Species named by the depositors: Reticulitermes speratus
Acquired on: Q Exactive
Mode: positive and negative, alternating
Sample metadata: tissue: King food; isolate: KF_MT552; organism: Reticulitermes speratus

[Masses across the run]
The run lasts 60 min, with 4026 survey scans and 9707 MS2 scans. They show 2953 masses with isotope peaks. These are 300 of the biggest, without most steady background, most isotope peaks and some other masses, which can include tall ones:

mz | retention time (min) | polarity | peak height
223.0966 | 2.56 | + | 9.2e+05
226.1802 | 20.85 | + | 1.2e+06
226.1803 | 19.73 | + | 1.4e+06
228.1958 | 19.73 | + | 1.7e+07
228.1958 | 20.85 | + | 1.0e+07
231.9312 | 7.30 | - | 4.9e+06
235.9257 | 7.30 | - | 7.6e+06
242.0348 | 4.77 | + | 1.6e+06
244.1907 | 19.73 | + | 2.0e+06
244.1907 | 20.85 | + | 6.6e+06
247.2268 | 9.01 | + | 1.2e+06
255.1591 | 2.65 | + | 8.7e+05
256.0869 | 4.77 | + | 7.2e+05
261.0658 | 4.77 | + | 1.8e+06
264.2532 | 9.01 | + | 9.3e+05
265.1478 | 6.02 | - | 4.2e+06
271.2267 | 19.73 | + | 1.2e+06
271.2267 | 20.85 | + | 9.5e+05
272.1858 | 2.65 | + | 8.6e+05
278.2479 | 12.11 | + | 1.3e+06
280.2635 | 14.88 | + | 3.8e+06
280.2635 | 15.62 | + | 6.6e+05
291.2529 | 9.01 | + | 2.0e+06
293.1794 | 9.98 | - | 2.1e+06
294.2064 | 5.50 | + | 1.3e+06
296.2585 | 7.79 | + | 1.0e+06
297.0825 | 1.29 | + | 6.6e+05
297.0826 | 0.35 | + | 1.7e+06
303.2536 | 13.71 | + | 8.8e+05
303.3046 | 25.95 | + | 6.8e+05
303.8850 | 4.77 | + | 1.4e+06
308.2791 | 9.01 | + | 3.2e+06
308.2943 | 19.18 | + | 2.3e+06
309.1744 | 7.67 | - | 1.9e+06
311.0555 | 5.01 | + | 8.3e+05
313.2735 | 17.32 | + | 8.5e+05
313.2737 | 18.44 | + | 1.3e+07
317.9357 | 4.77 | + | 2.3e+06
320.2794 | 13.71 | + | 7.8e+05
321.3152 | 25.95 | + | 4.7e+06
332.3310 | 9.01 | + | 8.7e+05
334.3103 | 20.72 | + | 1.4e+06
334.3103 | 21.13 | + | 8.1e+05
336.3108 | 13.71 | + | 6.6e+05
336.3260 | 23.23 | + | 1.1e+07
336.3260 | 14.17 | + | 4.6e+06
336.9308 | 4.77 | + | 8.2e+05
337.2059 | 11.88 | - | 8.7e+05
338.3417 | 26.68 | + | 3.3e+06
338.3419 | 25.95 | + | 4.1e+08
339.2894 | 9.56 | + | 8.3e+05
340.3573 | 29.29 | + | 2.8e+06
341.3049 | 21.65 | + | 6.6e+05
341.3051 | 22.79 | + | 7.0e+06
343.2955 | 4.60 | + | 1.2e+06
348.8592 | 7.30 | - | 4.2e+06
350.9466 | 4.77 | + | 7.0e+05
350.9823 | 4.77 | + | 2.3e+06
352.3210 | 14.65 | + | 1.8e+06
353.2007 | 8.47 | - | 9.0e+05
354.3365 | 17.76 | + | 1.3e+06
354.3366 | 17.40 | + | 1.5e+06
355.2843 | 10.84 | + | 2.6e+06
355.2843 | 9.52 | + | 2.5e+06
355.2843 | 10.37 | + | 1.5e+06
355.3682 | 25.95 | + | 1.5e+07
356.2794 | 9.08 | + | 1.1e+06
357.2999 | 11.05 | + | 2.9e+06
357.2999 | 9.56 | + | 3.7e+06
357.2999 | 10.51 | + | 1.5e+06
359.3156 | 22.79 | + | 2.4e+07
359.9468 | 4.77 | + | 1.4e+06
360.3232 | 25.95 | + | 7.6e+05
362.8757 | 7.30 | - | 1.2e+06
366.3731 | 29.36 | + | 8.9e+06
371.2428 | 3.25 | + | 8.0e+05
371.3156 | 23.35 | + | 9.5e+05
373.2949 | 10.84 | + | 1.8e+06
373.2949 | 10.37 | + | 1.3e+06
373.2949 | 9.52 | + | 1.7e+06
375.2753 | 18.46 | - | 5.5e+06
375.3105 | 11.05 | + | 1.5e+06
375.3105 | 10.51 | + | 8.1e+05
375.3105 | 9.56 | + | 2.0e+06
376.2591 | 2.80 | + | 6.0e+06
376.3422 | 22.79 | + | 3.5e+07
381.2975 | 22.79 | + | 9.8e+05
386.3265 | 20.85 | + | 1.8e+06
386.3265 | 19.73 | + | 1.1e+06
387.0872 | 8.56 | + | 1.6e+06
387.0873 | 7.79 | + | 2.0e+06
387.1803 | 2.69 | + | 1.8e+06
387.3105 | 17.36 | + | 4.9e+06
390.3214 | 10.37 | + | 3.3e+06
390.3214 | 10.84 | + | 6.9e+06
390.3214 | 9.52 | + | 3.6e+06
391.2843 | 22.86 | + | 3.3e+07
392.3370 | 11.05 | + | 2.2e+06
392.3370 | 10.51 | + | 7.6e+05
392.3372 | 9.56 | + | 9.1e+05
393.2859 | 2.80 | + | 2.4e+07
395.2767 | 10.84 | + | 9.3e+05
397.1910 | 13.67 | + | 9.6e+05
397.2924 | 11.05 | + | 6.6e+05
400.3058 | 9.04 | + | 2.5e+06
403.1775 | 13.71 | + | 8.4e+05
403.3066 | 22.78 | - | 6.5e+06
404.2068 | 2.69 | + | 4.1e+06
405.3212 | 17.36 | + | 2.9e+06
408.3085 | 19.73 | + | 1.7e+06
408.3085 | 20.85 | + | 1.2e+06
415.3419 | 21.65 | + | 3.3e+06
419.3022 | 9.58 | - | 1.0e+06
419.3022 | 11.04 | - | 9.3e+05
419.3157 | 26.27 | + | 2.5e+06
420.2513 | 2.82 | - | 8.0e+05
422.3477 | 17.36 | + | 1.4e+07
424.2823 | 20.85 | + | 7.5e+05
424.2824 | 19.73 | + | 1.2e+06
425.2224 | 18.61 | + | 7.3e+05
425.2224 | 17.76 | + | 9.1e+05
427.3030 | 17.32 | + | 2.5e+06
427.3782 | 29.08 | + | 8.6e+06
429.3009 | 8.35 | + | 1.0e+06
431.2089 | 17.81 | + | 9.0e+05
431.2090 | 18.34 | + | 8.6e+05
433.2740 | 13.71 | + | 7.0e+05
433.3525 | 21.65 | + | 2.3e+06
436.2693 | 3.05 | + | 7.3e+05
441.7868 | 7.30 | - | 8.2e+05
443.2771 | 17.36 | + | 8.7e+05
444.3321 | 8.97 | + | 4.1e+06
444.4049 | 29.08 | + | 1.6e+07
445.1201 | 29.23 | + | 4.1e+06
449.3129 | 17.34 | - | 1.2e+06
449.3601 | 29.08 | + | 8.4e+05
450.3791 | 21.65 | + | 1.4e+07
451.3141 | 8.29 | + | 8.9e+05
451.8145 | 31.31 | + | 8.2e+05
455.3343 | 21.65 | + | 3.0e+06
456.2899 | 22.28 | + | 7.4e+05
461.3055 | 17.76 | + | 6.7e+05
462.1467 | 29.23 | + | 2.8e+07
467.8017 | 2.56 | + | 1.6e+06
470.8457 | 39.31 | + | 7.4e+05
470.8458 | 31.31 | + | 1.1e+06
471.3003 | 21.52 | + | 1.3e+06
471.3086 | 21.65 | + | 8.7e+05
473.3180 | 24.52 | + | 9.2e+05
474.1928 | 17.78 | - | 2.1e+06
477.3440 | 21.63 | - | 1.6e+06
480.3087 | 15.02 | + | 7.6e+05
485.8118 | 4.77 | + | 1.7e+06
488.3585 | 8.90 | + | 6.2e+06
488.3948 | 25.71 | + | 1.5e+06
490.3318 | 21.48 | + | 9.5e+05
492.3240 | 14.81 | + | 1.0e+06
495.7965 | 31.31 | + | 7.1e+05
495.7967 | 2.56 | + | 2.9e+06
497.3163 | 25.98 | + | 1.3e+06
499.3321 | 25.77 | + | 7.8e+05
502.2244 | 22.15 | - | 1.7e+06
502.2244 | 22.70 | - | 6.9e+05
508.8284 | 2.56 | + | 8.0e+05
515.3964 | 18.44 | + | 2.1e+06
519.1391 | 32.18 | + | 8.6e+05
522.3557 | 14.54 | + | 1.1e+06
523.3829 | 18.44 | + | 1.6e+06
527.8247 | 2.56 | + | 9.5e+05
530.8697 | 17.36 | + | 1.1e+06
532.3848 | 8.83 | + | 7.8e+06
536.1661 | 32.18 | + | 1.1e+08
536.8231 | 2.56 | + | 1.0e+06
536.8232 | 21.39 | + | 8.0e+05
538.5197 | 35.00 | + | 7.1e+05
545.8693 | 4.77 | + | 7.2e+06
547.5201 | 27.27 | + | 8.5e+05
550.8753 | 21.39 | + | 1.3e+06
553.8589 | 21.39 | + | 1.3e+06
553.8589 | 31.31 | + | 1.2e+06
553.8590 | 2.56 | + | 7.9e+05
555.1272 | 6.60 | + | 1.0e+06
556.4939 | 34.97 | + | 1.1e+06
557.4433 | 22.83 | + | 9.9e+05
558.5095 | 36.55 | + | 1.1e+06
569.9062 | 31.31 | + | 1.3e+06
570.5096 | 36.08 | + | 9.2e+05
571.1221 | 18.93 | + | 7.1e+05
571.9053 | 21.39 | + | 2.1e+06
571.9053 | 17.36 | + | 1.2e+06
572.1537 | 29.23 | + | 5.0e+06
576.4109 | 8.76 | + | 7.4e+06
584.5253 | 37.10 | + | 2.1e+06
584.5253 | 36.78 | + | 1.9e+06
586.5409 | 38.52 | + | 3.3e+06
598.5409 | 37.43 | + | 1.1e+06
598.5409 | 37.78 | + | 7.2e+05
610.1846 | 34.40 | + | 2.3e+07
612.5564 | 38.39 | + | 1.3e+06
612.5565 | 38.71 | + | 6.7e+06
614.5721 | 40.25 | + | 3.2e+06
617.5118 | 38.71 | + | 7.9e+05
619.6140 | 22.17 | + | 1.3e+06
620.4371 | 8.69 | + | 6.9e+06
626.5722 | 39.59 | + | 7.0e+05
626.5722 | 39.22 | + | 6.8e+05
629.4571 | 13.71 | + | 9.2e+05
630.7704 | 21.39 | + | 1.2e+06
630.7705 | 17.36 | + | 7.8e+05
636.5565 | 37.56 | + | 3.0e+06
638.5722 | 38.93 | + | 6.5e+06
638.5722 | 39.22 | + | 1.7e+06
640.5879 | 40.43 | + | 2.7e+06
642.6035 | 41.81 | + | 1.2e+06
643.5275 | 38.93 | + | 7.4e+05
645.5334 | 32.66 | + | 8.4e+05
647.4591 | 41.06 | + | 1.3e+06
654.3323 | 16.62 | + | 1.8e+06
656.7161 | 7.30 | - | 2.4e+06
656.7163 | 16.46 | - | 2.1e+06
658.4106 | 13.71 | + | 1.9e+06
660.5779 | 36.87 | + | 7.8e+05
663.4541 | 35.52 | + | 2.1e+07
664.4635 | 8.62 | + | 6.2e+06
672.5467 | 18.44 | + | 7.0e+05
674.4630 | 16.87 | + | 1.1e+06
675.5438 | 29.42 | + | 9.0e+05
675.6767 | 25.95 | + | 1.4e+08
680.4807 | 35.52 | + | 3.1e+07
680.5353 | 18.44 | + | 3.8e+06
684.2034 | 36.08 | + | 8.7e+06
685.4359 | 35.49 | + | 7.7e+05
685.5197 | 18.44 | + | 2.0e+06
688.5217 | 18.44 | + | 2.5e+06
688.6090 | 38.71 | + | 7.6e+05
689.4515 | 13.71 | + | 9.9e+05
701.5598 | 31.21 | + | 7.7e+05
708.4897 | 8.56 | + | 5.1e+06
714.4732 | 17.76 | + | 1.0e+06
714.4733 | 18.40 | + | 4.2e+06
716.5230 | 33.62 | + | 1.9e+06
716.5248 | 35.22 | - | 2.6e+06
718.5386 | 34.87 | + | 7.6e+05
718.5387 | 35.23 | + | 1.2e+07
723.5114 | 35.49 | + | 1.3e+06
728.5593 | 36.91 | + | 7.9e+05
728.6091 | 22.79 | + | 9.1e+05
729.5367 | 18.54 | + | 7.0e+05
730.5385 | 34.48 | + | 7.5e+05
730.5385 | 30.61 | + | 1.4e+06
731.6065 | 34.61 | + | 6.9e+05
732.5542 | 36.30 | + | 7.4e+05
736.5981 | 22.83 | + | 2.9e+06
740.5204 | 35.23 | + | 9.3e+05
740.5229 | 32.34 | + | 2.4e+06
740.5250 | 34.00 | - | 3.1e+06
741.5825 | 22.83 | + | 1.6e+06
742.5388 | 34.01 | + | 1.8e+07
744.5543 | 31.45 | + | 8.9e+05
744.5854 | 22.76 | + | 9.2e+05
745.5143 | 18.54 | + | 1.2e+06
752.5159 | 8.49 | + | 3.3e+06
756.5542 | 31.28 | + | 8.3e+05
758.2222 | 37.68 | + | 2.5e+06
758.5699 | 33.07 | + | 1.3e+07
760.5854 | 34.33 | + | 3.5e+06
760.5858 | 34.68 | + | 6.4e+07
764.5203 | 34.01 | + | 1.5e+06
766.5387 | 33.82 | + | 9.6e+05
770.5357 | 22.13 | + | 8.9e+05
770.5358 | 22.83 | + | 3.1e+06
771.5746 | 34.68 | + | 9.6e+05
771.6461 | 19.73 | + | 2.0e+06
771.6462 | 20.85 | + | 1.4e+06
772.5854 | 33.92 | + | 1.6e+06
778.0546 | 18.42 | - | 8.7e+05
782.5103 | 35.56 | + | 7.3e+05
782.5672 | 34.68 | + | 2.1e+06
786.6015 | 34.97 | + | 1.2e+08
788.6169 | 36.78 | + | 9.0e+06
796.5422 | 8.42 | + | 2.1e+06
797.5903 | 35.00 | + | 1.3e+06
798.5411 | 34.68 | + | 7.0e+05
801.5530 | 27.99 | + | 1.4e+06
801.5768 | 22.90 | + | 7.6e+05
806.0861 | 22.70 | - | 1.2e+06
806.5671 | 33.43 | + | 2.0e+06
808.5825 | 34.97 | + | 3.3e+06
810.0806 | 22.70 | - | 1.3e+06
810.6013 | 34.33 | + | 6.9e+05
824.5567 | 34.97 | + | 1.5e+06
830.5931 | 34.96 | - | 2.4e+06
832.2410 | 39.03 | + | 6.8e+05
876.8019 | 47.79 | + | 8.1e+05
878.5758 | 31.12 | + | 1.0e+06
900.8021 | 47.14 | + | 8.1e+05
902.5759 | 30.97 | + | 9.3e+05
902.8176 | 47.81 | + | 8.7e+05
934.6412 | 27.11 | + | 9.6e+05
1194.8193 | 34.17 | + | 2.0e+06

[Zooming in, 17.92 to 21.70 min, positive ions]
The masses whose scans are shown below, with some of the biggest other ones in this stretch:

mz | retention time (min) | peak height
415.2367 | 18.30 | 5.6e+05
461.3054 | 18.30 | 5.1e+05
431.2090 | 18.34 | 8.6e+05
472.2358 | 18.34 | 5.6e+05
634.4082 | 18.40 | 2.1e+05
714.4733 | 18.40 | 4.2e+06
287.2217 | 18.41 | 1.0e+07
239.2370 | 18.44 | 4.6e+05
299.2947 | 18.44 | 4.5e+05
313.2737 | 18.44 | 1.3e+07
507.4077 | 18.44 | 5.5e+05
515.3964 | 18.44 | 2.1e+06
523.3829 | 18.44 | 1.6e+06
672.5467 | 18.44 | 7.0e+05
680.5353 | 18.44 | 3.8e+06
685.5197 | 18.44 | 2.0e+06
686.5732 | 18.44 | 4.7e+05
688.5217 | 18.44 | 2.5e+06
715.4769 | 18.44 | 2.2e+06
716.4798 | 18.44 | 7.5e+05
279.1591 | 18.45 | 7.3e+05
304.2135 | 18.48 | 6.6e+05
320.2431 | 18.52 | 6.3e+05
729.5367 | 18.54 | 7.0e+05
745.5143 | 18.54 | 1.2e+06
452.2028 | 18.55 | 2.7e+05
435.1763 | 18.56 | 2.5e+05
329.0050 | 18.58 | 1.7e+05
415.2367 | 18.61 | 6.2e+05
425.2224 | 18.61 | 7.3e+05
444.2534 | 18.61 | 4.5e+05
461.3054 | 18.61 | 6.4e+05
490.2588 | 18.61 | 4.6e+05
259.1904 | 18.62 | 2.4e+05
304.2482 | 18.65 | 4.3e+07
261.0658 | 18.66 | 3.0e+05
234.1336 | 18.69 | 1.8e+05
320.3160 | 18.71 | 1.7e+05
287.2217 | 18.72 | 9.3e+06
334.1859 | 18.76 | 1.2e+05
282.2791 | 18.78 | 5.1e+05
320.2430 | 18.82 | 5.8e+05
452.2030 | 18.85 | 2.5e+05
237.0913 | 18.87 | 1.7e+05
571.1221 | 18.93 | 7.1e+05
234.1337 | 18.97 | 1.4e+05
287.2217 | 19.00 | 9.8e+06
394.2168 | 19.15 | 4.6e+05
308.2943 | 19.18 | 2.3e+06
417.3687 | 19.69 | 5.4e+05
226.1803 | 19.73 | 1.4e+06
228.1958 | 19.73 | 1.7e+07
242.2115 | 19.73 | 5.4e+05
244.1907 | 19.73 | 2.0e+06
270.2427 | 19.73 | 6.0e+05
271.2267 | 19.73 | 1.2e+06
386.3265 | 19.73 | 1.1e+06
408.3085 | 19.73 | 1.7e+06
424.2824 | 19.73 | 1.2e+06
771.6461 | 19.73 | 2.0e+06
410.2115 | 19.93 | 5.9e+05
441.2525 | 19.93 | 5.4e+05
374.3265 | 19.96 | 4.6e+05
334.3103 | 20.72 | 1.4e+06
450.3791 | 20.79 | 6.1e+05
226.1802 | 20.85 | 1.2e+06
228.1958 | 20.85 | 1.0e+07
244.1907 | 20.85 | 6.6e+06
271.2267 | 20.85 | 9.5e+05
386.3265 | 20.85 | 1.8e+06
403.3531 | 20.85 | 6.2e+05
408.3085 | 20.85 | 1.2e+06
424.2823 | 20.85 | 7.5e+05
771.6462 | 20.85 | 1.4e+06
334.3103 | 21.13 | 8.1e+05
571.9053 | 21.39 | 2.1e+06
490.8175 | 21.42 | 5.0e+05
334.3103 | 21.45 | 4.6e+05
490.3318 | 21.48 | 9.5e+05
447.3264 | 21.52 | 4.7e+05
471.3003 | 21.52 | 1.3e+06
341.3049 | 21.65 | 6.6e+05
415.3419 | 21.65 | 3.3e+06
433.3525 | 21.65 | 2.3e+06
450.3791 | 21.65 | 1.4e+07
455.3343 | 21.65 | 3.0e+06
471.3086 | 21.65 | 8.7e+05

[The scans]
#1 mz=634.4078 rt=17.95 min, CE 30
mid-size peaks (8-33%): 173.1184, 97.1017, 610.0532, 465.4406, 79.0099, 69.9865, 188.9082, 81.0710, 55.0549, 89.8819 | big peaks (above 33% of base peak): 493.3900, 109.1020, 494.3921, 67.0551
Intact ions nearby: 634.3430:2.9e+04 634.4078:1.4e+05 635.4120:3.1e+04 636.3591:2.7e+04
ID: Precursor loses C2H8NO4P to 493.3900. No confident formula. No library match.

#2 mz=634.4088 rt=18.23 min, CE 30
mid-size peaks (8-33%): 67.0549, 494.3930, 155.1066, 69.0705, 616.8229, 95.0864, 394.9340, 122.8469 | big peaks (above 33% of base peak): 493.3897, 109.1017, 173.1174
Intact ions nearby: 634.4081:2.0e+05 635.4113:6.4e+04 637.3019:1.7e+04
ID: Composition C32H61NO9P+; not identified further. Confidence 0.99. Likely class: Glycerophospholipids.
Peak formulas, by exact mass:
- 493.3897: C30H53O5+ loss of C2H8NO4P
- 173.1174: C9H17O3+
- 155.1066: C9H15O2+
- 109.1017: C8H13+
- 95.0864: C7H11+
- 69.0705: C5H9+
- 67.0549: C5H7+

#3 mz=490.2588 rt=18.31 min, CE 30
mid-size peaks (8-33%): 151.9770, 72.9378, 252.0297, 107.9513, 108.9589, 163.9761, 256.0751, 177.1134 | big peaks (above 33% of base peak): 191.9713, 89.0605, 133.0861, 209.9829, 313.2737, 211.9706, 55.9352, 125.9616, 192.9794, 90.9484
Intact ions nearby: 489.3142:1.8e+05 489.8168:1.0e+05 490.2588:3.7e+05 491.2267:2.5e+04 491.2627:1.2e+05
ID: No confident formula. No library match.

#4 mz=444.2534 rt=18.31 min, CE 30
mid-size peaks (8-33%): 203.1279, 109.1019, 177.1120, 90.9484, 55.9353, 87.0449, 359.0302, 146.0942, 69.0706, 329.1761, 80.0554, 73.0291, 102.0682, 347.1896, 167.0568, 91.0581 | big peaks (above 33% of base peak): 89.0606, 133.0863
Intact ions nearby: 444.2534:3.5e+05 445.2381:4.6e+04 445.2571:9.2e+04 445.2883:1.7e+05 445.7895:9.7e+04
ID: No confident formula. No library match.

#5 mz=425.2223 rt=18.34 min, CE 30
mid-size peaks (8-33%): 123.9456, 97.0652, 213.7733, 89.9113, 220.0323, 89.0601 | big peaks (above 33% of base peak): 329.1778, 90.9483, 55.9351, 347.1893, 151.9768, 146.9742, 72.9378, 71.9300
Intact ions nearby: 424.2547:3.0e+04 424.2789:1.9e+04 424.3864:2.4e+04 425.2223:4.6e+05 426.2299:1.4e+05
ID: No confident formula. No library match.

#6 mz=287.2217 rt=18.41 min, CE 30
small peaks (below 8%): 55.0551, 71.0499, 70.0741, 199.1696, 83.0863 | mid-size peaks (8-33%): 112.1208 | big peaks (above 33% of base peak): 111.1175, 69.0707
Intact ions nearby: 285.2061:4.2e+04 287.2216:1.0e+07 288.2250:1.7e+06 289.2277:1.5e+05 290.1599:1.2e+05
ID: 2,2,4-Trimethyl-1,3-pentadienol diisobutyrate, CC(C)C(=O)OCC(C)(C)C(OC(=O)C(C)C)C(C)C; C16H30O4, [M+H]+. No standard was run. Confidence 0.93.
Chance of each structure for C16H30O4 [M+H]+:
- 2,2,4-Trimethyl-1,3-pentadienol diisobutyrate, CC(C)C(=O)OCC(C)(C)C(OC(=O)C(C)C)C(C)C, p=0.93
- something else, p=0.07
Peak formulas, by exact mass:
- 111.1175: C8H15+ loss of C8H16O4
- 69.0707: C5H9+

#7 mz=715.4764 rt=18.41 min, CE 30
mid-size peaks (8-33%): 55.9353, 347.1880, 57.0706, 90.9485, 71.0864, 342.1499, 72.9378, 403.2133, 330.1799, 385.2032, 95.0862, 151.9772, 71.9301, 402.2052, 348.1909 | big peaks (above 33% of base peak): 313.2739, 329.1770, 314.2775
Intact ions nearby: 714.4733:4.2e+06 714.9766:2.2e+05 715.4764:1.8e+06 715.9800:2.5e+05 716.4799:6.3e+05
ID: No confident formula. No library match.

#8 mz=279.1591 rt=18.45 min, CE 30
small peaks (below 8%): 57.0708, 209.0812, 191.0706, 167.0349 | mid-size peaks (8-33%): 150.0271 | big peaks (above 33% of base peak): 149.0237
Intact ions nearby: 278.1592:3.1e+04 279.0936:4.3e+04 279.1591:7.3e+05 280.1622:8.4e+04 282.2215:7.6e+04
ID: [M+H]+ of C16H22O4; a weak lead is Dibutyl phthalate, CCCCOC(=O)c1ccccc1C(=O)OCCCC or something close to it. Confidence 0.55.
Peak formulas, by exact mass:
- 149.0237: C8H5O3+ loss of C8H18O
- 57.0708: C4H9+

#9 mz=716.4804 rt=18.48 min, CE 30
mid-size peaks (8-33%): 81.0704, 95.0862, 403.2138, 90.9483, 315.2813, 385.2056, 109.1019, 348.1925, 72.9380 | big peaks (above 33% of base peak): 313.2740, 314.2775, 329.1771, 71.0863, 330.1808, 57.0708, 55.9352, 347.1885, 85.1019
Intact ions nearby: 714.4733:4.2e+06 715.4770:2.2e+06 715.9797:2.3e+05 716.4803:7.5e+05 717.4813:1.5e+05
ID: No confident formula. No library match.

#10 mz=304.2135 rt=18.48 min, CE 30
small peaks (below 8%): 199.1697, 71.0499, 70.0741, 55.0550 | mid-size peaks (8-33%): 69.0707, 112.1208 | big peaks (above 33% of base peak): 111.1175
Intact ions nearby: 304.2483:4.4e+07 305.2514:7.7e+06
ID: No confident formula. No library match. The spectrum may be mixed.

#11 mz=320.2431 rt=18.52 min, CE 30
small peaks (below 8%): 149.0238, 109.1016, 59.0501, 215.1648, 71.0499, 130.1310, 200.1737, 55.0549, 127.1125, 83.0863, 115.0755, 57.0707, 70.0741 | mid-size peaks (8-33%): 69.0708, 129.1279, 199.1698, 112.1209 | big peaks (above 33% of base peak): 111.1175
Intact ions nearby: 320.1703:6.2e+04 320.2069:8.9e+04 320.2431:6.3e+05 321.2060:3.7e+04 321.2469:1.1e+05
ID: Likely formula C16H30O5 ([M+NH4]+, ion C16H34NO5+). Confidence 0.95.
Peak formulas, by exact mass:
- 199.1698: C12H23O2+ loss of C4H11NO3
- 129.1279: C8H17O+ loss of C8H17NO4
- 111.1175: C8H15+
- 69.0708: C5H9+

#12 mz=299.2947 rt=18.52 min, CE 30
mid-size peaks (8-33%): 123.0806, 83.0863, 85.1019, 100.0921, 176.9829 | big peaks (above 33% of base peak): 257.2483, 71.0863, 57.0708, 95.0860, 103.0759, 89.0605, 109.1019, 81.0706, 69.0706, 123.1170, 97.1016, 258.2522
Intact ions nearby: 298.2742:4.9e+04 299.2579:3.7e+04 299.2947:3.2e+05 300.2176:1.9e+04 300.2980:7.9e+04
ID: Likely formula C19H38O2 ([M+H]+, ion C19H39O2+). Confidence 0.92.
Peak formulas, by exact mass:
- 257.2483: C16H33O2+ loss of C3H6
- 123.1170: C9H15+
- 109.1019: C8H13+
- 103.0759: C5H11O2+ loss of C14H28
- 97.1016: C7H13+
- 95.0860: C7H11+
- 85.1019: C6H13+
- 83.0863: C6H11+
- 81.0706: C6H9+
- 71.0863: C5H11+
- 69.0706: C5H9+
- 57.0708: C4H9+

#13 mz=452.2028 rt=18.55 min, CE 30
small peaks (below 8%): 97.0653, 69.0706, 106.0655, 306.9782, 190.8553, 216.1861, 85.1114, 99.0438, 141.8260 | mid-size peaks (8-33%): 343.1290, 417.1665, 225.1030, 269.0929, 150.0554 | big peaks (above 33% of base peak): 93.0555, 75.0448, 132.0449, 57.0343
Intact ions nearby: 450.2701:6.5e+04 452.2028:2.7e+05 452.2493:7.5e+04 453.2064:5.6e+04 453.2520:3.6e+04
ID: Likely formula C21H26N2O8 ([M+NH4]+, ion C21H30N3O8+). Confidence 0.94.
Chance of each structure for C21H26N2O8 [M+NH4]+:
- O=C(Nc1ccc(Cc2ccc(NC(=O)OCC(O)CO)cc2)cc1)OCC(O)CO (in silico), p=0.21
- O=C(Nc1ccc(Cc2ccc(NC(=O)OC(CO)CO)cc2)cc1)OC(CO)CO, p=0.06
- something else, p=0.73
Peak formulas, by exact mass:
- 417.1665: C21H25N2O7+ loss of H2O + NH3
- 343.1290: C18H19N2O5+
- 225.1030: C14H13N2O+
- 150.0554: C8H8NO2+
- 132.0449: C8H6NO+
- 106.0655: C7H8N+
- 99.0438: C5H7O2+
- 97.0653: C6H9O+
- 93.0555: C3H9O3+
- 75.0448: C3H7O2+
- 69.0706: C5H9+
- 57.0343: C3H5O+

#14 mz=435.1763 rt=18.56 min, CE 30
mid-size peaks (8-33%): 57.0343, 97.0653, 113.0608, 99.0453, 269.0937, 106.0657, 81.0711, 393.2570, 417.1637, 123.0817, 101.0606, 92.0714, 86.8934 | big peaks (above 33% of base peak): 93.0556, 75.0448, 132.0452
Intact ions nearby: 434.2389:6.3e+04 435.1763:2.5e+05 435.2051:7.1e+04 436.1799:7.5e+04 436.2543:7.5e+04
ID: Ion formula probably C21H27N2O8+. Confidence 0.63.
Chance of each structure for C21H26N2O8 [M+H]+:
- O=C(Nc1ccc(Cc2ccc(NC(=O)OCC(O)CO)cc2)cc1)OCC(O)CO (in silico), p=0.18
- something else, p=0.82
Peak formulas, by exact mass:
- 269.0937: C15H13N2O3+ loss of C6H14O5
- 132.0452: C8H6NO+
- 123.0817: C8H11O+
- 113.0608: C6H9O2+
- 106.0657: C7H8N+
- 101.0606: C5H9O2+
- 99.0453: C5H7O2+
- 97.0653: C6H9O+
- 93.0556: C3H9O3+
- 92.0714: C3H10NO2+
- 81.0711: C6H9+
- 75.0448: C3H7O2+
- 57.0343: C3H5O+

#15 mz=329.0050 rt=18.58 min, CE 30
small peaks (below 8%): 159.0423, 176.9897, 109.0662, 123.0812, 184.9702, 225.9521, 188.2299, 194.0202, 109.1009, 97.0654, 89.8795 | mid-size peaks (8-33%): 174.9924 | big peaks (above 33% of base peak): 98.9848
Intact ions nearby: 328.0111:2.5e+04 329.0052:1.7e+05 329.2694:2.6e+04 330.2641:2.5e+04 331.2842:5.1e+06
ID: Likely inorganic or metal-containing ion. This scan alone may not settle the call. Confidence 0.78.

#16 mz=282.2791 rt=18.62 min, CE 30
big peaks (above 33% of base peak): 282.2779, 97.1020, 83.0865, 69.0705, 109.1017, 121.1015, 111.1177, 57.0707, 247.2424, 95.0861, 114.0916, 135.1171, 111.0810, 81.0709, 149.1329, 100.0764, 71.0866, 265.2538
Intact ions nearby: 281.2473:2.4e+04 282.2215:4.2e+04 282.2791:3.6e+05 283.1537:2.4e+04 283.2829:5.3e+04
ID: Likely formula C18H35NO ([M+H]+, ion C18H36NO+). Confidence 0.73. Likely class: Fatty Acyls.
Peak formulas, by exact mass:
- 282.2779: C18H36NO+ precursor
- 265.2538: C18H33O+ loss of NH3
- 247.2424: C18H31+ loss of H2O + NH3
- 149.1329: C11H17+
- 135.1171: C10H15+
- 121.1015: C9H13+
- 114.0916: C6H12NO+ loss of C12H24
- 111.1177: C8H15+ loss of C10H21NO
- 111.0810: C7H11O+ loss of C11H25N
- 109.1017: C8H13+ loss of C10H23NO
- 100.0764: C5H10NO+ loss of C13H26
- 97.1020: C7H13+ loss of C11H23NO
- 95.0861: C7H11+ loss of C11H25NO
- 83.0865: C6H11+ loss of C12H25NO
- 81.0709: C6H9+
- 71.0866: C5H11+
- 69.0705: C5H9+
- 57.0707: C4H9+

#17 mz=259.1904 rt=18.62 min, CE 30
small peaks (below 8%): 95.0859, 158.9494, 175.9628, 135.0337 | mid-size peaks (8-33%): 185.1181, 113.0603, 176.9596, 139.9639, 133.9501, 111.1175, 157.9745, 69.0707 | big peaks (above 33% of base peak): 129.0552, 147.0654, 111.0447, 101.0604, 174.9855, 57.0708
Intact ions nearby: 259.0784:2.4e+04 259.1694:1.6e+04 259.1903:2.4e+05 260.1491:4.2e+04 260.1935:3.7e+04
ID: Likely formula C14H26O4 ([M+H]+, ion C14H27O4+). Confidence 0.97.
Peak formulas, by exact mass:
- 185.1181: C10H17O3+ loss of C4H10O
- 147.0654: C6H11O4+ loss of C8H16
- 129.0552: C6H9O3+ loss of C8H18O
- 113.0603: C6H9O2+ loss of C8H18O2
- 111.1175: C8H15+ loss of C6H12O4
- 111.0447: C6H7O2+
- 101.0604: C5H9O2+ loss of C9H18O2
- 95.0859: C7H11+ loss of C7H16O4
- 69.0707: C5H9+ loss of C9H18O4
- 57.0708: C4H9+

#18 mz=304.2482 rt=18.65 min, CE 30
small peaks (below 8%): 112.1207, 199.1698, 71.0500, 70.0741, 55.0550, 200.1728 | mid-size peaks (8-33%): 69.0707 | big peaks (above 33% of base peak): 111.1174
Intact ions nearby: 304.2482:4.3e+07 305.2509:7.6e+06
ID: [M+NH4]+ of C16H30O4, probably 2,2,4-Trimethyl-1,3-pentadienol diisobutyrate, CC(C)C(=O)OCC(C)(C)C(OC(=O)C(C)C)C(C)C. Confidence 0.87.
Chance of each structure for C16H30O4 [M+NH4]+:
- 2,2,4-Trimethyl-1,3-pentadienol diisobutyrate, CC(C)C(=O)OCC(C)(C)C(OC(=O)C(C)C)C(C)C, p=0.87
- (3-butanoyloxy-2,2,4-trimethylpentyl) butanoate, CCCC(=O)OCC(C)(C)C(OC(=O)CCC)C(C)C, p=0.04
- something else, p=0.09
Peak formulas, by exact mass:
- 199.1698: C12H23O2+ loss of C4H11NO2
- 111.1174: C8H15+ loss of C8H19NO4
- 69.0707: C5H9+

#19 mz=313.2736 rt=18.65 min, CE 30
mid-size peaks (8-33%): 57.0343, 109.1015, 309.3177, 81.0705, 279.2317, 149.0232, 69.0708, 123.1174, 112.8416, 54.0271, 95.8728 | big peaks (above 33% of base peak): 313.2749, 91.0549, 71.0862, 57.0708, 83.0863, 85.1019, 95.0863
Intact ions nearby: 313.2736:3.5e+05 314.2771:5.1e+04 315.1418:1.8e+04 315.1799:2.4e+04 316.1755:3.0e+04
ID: A weak lead: MG 16:0, C19H38O4, [M+H-H2O]+. Confidence 0.51.
Peak formulas, by exact mass:
- 313.2749: C19H37O3+ precursor
- 279.2317: C18H31O2+
- 123.1174: C9H15+ loss of C10H22O3
- 109.1015: C8H13+
- 95.0863: C7H11+
- 91.0549: C7H7+
- 85.1019: C6H13+
- 83.0863: C6H11+
- 81.0705: C6H9+
- 71.0862: C5H11+
- 69.0708: C5H9+
- 57.0708: C4H9+
- 57.0343: C3H5O+

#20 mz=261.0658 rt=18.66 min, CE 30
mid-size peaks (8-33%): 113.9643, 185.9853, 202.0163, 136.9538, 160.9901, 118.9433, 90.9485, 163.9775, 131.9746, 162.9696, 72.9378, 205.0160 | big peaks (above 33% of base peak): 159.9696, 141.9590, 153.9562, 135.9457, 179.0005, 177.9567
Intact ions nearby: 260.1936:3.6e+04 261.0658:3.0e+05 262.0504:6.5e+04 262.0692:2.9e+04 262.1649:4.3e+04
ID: Likely iron adduct ion: FeC9H19NO4+. Confidence 0.83.

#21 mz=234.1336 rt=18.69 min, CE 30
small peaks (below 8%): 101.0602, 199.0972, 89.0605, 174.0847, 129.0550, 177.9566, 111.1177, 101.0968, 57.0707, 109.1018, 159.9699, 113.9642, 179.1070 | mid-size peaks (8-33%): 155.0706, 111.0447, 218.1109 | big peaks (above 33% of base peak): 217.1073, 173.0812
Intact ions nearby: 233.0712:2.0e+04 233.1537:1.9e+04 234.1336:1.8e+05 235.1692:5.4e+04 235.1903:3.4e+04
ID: Composition C10H20NO5+; not identified further. Confidence 1.00.
Peak formulas, by exact mass:
- 217.1073: C10H17O5+ loss of NH3
- 199.0972: C10H15O4+ loss of H2O + NH3
- 173.0812: C8H13O4+ loss of C2H7NO
- 155.0706: C8H11O3+
- 129.0550: C6H9O3+ loss of C4H11NO2
- 111.0447: C6H7O2+
- 101.0602: C5H9O2+ loss of C5H11NO3
- 89.0605: C4H9O2+ loss of C6H11NO3

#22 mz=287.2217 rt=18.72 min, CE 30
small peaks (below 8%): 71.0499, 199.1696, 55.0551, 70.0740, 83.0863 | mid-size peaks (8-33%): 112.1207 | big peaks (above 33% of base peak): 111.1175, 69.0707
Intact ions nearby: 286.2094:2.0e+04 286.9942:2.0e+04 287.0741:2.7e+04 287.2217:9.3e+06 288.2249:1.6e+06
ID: 2,2,4-Trimethyl-1,3-pentadienol diisobutyrate, CC(C)C(=O)OCC(C)(C)C(OC(=O)C(C)C)C(C)C; C16H30O4, [M+H]+. No standard was run. Confidence 0.93.
Chance of each structure for C16H30O4 [M+H]+:
- 2,2,4-Trimethyl-1,3-pentadienol diisobutyrate, CC(C)C(=O)OCC(C)(C)C(OC(=O)C(C)C)C(C)C, p=0.93
- something else, p=0.07
Peak formulas, by exact mass:
- 111.1175: C8H15+ loss of C8H16O4
- 69.0707: C5H9+

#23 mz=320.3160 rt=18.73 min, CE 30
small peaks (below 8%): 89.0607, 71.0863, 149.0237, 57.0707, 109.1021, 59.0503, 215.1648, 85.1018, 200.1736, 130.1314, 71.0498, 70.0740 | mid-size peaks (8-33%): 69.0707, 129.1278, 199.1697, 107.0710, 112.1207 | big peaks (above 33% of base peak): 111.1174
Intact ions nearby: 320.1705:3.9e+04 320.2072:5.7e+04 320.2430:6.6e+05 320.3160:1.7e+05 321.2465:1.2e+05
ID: No confident formula. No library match. The spectrum may be mixed.

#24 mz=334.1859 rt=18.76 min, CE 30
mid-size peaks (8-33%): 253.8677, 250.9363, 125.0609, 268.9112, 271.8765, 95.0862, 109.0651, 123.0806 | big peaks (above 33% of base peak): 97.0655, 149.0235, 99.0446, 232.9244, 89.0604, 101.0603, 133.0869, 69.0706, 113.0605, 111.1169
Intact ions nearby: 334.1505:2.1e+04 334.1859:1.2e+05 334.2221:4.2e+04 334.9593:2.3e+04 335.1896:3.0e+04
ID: No confident formula. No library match.

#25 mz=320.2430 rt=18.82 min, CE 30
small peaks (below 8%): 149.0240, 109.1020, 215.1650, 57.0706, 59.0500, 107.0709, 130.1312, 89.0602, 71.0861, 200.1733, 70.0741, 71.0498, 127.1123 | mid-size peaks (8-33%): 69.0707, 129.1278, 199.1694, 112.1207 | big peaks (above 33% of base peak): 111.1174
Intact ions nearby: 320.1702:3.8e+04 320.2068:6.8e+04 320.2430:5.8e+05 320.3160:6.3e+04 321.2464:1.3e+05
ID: Likely formula C16H30O5 ([M+NH4]+, ion C16H34NO5+). Confidence 0.95.
Peak formulas, by exact mass:
- 199.1694: C12H23O2+ loss of C4H11NO3
- 129.1278: C8H17O+ loss of C8H17NO4
- 111.1174: C8H15+
- 69.0707: C5H9+

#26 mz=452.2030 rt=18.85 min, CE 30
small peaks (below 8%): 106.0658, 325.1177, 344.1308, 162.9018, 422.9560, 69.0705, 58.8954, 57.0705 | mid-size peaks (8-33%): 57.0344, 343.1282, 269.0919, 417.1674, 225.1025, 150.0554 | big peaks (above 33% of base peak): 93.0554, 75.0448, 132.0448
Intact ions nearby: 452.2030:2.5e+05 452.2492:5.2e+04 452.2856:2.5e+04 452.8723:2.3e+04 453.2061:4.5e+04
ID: Likely formula C21H26N2O8 ([M+NH4]+, ion C21H30N3O8+). Confidence 0.95.
Chance of each structure for C21H26N2O8 [M+NH4]+:
- O=C(Nc1ccc(Cc2ccc(NC(=O)OCC(O)CO)cc2)cc1)OCC(O)CO (in silico), p=0.21
- O=C(Nc1ccc(Cc2ccc(NC(=O)OC(CO)CO)cc2)cc1)OC(CO)CO, p=0.06
- something else, p=0.73
Peak formulas, by exact mass:
- 417.1674: C21H25N2O7+ loss of H2O + NH3
- 225.1025: C14H13N2O+
- 150.0554: C8H8NO2+
- 132.0448: C8H6NO+
- 106.0658: C7H8N+
- 93.0554: C3H9O3+
- 75.0448: C3H7O2+
- 69.0705: C5H9+
- 57.0344: C3H5O+

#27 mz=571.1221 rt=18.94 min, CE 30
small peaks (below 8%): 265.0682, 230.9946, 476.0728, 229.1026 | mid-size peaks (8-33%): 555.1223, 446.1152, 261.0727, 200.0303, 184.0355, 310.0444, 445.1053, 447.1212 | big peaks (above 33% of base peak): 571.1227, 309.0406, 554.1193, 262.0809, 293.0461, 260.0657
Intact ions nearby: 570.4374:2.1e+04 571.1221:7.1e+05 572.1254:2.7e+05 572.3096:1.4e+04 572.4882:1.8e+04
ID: Ion formula probably C36H27OS3+. Confidence 0.61.
Chance of each structure for C36H26OS3 [M+H]+:
- O=S(c1ccc(-c2ccc(Sc3ccccc3)cc2)cc1)c1ccc(-c2ccc(Sc3ccccc3)cc2)cc1 (in silico), p=0.15
- something else, p=0.85
Peak formulas, by exact mass:
- 571.1227: C36H27OS3+ precursor
- 554.1193: C36H26S3+•
- 476.0728: C30H20S3+•
- 445.1053: C33H17S+
- 309.0406: C18H13OS2+
- 293.0461: C18H13S2+
- 265.0682: C17H13OS+
- 262.0809: C18H14S+•
- 260.0657: C18H12S+•
- 230.9946: C12H7OS2+
- 229.1026: C18H13+
- 200.0303: C12H8OS+•
- 184.0355: C12H8S+•

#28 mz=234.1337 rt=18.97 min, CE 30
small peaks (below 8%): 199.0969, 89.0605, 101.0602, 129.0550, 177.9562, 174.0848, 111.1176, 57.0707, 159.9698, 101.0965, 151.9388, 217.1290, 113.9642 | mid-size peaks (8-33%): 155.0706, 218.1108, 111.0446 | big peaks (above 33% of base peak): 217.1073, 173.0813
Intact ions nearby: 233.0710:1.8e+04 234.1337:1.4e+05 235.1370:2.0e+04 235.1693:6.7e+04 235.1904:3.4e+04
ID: Composition C10H20NO5+; not identified further. Confidence 1.00.
Peak formulas, by exact mass:
- 217.1073: C10H17O5+ loss of NH3
- 199.0969: C10H15O4+ loss of H2O + NH3
- 173.0813: C8H13O4+ loss of C2H7NO
- 155.0706: C8H11O3+
- 129.0550: C6H9O3+ loss of C4H11NO2
- 111.1176: C8H15+ loss of C2H5NO5
- 111.0446: C6H7O2+
- 101.0602: C5H9O2+ loss of C5H11NO3
- 89.0605: C4H9O2+ loss of C6H11NO3

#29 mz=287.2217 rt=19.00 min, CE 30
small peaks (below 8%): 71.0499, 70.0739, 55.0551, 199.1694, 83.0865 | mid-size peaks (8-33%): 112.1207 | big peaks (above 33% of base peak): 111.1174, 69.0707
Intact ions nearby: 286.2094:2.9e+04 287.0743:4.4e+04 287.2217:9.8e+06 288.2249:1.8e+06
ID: 2,2,4-Trimethyl-1,3-pentadienol diisobutyrate, CC(C)C(=O)OCC(C)(C)C(OC(=O)C(C)C)C(C)C; C16H30O4, [M+H]+. No standard was run. Confidence 0.93.
Chance of each structure for C16H30O4 [M+H]+:
- 2,2,4-Trimethyl-1,3-pentadienol diisobutyrate, CC(C)C(=O)OCC(C)(C)C(OC(=O)C(C)C)C(C)C, p=0.93
- something else, p=0.07
Peak formulas, by exact mass:
- 111.1174: C8H15+ loss of C8H16O4
- 69.0707: C5H9+

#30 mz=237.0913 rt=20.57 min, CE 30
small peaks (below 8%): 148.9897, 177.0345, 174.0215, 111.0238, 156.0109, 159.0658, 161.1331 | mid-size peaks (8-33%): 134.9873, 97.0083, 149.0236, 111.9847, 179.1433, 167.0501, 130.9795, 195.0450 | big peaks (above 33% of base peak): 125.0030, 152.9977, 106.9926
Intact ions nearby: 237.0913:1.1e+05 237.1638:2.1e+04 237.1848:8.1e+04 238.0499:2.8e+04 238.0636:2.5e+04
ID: No confident formula. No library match. The spectrum may be mixed.

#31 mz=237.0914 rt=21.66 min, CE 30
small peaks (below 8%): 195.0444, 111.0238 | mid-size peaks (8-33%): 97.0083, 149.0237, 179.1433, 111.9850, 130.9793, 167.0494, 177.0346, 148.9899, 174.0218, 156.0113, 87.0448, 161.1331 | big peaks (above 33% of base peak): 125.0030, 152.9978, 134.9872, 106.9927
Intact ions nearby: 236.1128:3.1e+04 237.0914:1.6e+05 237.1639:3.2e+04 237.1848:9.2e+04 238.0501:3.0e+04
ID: No confident formula. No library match.

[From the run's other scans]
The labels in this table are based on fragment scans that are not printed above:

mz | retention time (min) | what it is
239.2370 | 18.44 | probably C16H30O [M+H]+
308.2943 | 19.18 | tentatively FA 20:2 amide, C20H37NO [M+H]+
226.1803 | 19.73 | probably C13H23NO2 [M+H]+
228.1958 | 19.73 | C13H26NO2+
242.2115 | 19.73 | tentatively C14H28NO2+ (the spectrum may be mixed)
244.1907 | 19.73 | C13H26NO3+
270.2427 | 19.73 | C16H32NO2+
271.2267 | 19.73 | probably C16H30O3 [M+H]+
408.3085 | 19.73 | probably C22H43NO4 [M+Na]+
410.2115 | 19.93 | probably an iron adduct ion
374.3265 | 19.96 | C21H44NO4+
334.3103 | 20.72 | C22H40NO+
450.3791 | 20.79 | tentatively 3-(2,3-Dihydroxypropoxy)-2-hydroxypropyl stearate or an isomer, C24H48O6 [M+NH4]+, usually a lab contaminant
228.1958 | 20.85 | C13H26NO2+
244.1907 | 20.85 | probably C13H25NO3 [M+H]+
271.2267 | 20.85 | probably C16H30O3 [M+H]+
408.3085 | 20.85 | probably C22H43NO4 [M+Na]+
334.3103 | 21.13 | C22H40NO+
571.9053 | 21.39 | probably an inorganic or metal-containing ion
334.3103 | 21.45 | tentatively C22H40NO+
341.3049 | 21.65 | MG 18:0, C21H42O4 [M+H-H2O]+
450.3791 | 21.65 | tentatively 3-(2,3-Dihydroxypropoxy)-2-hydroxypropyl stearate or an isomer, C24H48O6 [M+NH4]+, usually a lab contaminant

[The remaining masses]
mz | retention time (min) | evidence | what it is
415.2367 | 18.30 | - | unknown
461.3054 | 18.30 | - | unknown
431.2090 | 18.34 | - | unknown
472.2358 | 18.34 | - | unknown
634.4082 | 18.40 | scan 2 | C32H61NO9P+
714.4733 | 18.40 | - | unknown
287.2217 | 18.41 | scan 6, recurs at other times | 2,2,4-Trimethyl-1,3-pentadienol diisobutyrate, C16H30O4 [M+H]+, usually a lab contaminant (perhaps background, or a peak's tail)
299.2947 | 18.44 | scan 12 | probably C19H38O2 [M+H]+
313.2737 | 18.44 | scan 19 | tentatively MG 16:0, C19H38O4 [M+H-H2O]+
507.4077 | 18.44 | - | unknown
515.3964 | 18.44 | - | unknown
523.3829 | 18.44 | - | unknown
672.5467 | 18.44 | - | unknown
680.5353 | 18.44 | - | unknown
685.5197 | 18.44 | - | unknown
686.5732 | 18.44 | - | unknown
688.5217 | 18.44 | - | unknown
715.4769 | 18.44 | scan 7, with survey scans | probably an isotope peak of 714.4733
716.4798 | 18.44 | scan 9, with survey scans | probably an isotope peak of 714.4733
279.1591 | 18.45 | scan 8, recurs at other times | tentatively Dibutyl phthalate or an isomer, C16H22O4 [M+H]+, usually a lab contaminant (perhaps background, or a peak's tail)
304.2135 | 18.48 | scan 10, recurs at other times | unknown (perhaps background, or a peak's tail)
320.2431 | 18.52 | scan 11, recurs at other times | probably C16H30O5 [M+NH4]+ (perhaps background, or a peak's tail)
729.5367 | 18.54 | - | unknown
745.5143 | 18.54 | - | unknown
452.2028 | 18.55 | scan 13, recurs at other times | probably C21H26N2O8 [M+NH4]+ (perhaps background, or a peak's tail)
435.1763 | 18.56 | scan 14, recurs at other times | tentatively C21H27N2O8+ (perhaps background, or a peak's tail)
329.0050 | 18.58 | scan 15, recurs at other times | probably an inorganic or metal-containing ion (perhaps background, or a peak's tail)
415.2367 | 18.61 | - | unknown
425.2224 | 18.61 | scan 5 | unknown
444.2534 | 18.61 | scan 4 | unknown
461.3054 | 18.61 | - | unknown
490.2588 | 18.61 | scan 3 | unknown
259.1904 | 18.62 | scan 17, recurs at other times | probably C14H26O4 [M+H]+ (perhaps background, or a peak's tail)
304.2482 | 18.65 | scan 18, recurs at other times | likely 2,2,4-Trimethyl-1,3-pentadienol diisobutyrate, C16H30O4 [M+NH4]+, usually a lab contaminant (perhaps background, or a peak's tail)
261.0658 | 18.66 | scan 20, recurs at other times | probably an iron adduct ion (perhaps background, or a peak's tail)
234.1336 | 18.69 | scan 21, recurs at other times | C10H20NO5+ (perhaps background, or a peak's tail)
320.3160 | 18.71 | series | likely a PEG-type polymer or detergent, in a series with steps of C2H4O
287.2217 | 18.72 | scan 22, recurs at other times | 2,2,4-Trimethyl-1,3-pentadienol diisobutyrate, C16H30O4 [M+H]+, usually a lab contaminant (perhaps background, or a peak's tail)
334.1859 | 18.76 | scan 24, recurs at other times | unknown (perhaps background, or a peak's tail)
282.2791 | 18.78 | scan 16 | probably C18H35NO [M+H]+
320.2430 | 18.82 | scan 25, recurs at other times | probably C16H30O5 [M+NH4]+ (perhaps background, or a peak's tail)
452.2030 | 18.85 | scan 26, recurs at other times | probably C21H26N2O8 [M+NH4]+ (perhaps background, or a peak's tail)
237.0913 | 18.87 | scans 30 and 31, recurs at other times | unknown (perhaps background, or a peak's tail)
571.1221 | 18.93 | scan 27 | tentatively C36H27OS3+
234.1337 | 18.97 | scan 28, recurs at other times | C10H20NO5+ (perhaps background, or a peak's tail)
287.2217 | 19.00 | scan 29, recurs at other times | 2,2,4-Trimethyl-1,3-pentadienol diisobutyrate, C16H30O4 [M+H]+, usually a lab contaminant (perhaps background, or a peak's tail)
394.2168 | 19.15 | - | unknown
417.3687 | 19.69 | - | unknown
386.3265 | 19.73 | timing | probably [M+H]+ of the molecule that gives 408.3085 (C22H43NO4)
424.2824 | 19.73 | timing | probably [M+K]+ of the molecule that gives 408.3085 (C22H43NO4)
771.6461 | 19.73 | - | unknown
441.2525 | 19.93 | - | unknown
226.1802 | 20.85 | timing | probably [M+H-H2O]+ of the molecule that gives 244.1907 (C13H25NO3)
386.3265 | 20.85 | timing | probably [M+H]+ of the molecule that gives 408.3085 (C22H43NO4)
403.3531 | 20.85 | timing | probably [M+NH4]+ of the molecule that gives 408.3085 (C22H43NO4)
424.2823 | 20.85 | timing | probably [M+K]+ of the molecule that gives 408.3085 (C22H43NO4)
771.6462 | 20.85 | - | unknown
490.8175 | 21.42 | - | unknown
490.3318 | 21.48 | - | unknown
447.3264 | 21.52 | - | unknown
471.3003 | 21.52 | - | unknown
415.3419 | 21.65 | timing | probably [M+H-H2O]+ of the molecule that gives 450.3791 (C24H48O6), usually a lab contaminant
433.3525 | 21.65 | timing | probably [M+H]+ of the molecule that gives 450.3791 (C24H48O6), usually a lab contaminant
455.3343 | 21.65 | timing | probably [M+Na]+ of the molecule that gives 450.3791 (C24H48O6), usually a lab contaminant
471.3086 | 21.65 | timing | probably [M+K]+ of the molecule that gives 450.3791 (C24H48O6), usually a lab contaminant

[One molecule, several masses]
- At 19.73 min, 3 masses probably come from one molecule, C22H43NO4: 408.3085 [M+Na]+, 386.3265 [M+H]+ and 424.2824 [M+K]+.
- At 20.85 min, 2 masses probably come from one molecule, C13H25NO3: 244.1907 [M+H]+ and 226.1802 [M+H-H2O]+.
- At 20.85 min, 4 masses probably come from one molecule, C22H43NO4: 408.3085 [M+Na]+, 386.3265 [M+H]+, 403.3531 [M+NH4]+ and 424.2823 [M+K]+.
- At 21.65 min, 5 masses probably come from one molecule, tentatively 3-(2,3-Dihydroxypropoxy)-2-hydroxypropyl stearate or an isomer (C24H48O6), usually a lab contaminant: 450.3791 [M+NH4]+, 433.3525 [M+H]+, 455.3343 [M+Na]+, 471.3086 [M+K]+ and 415.3419 [M+H-H2O]+.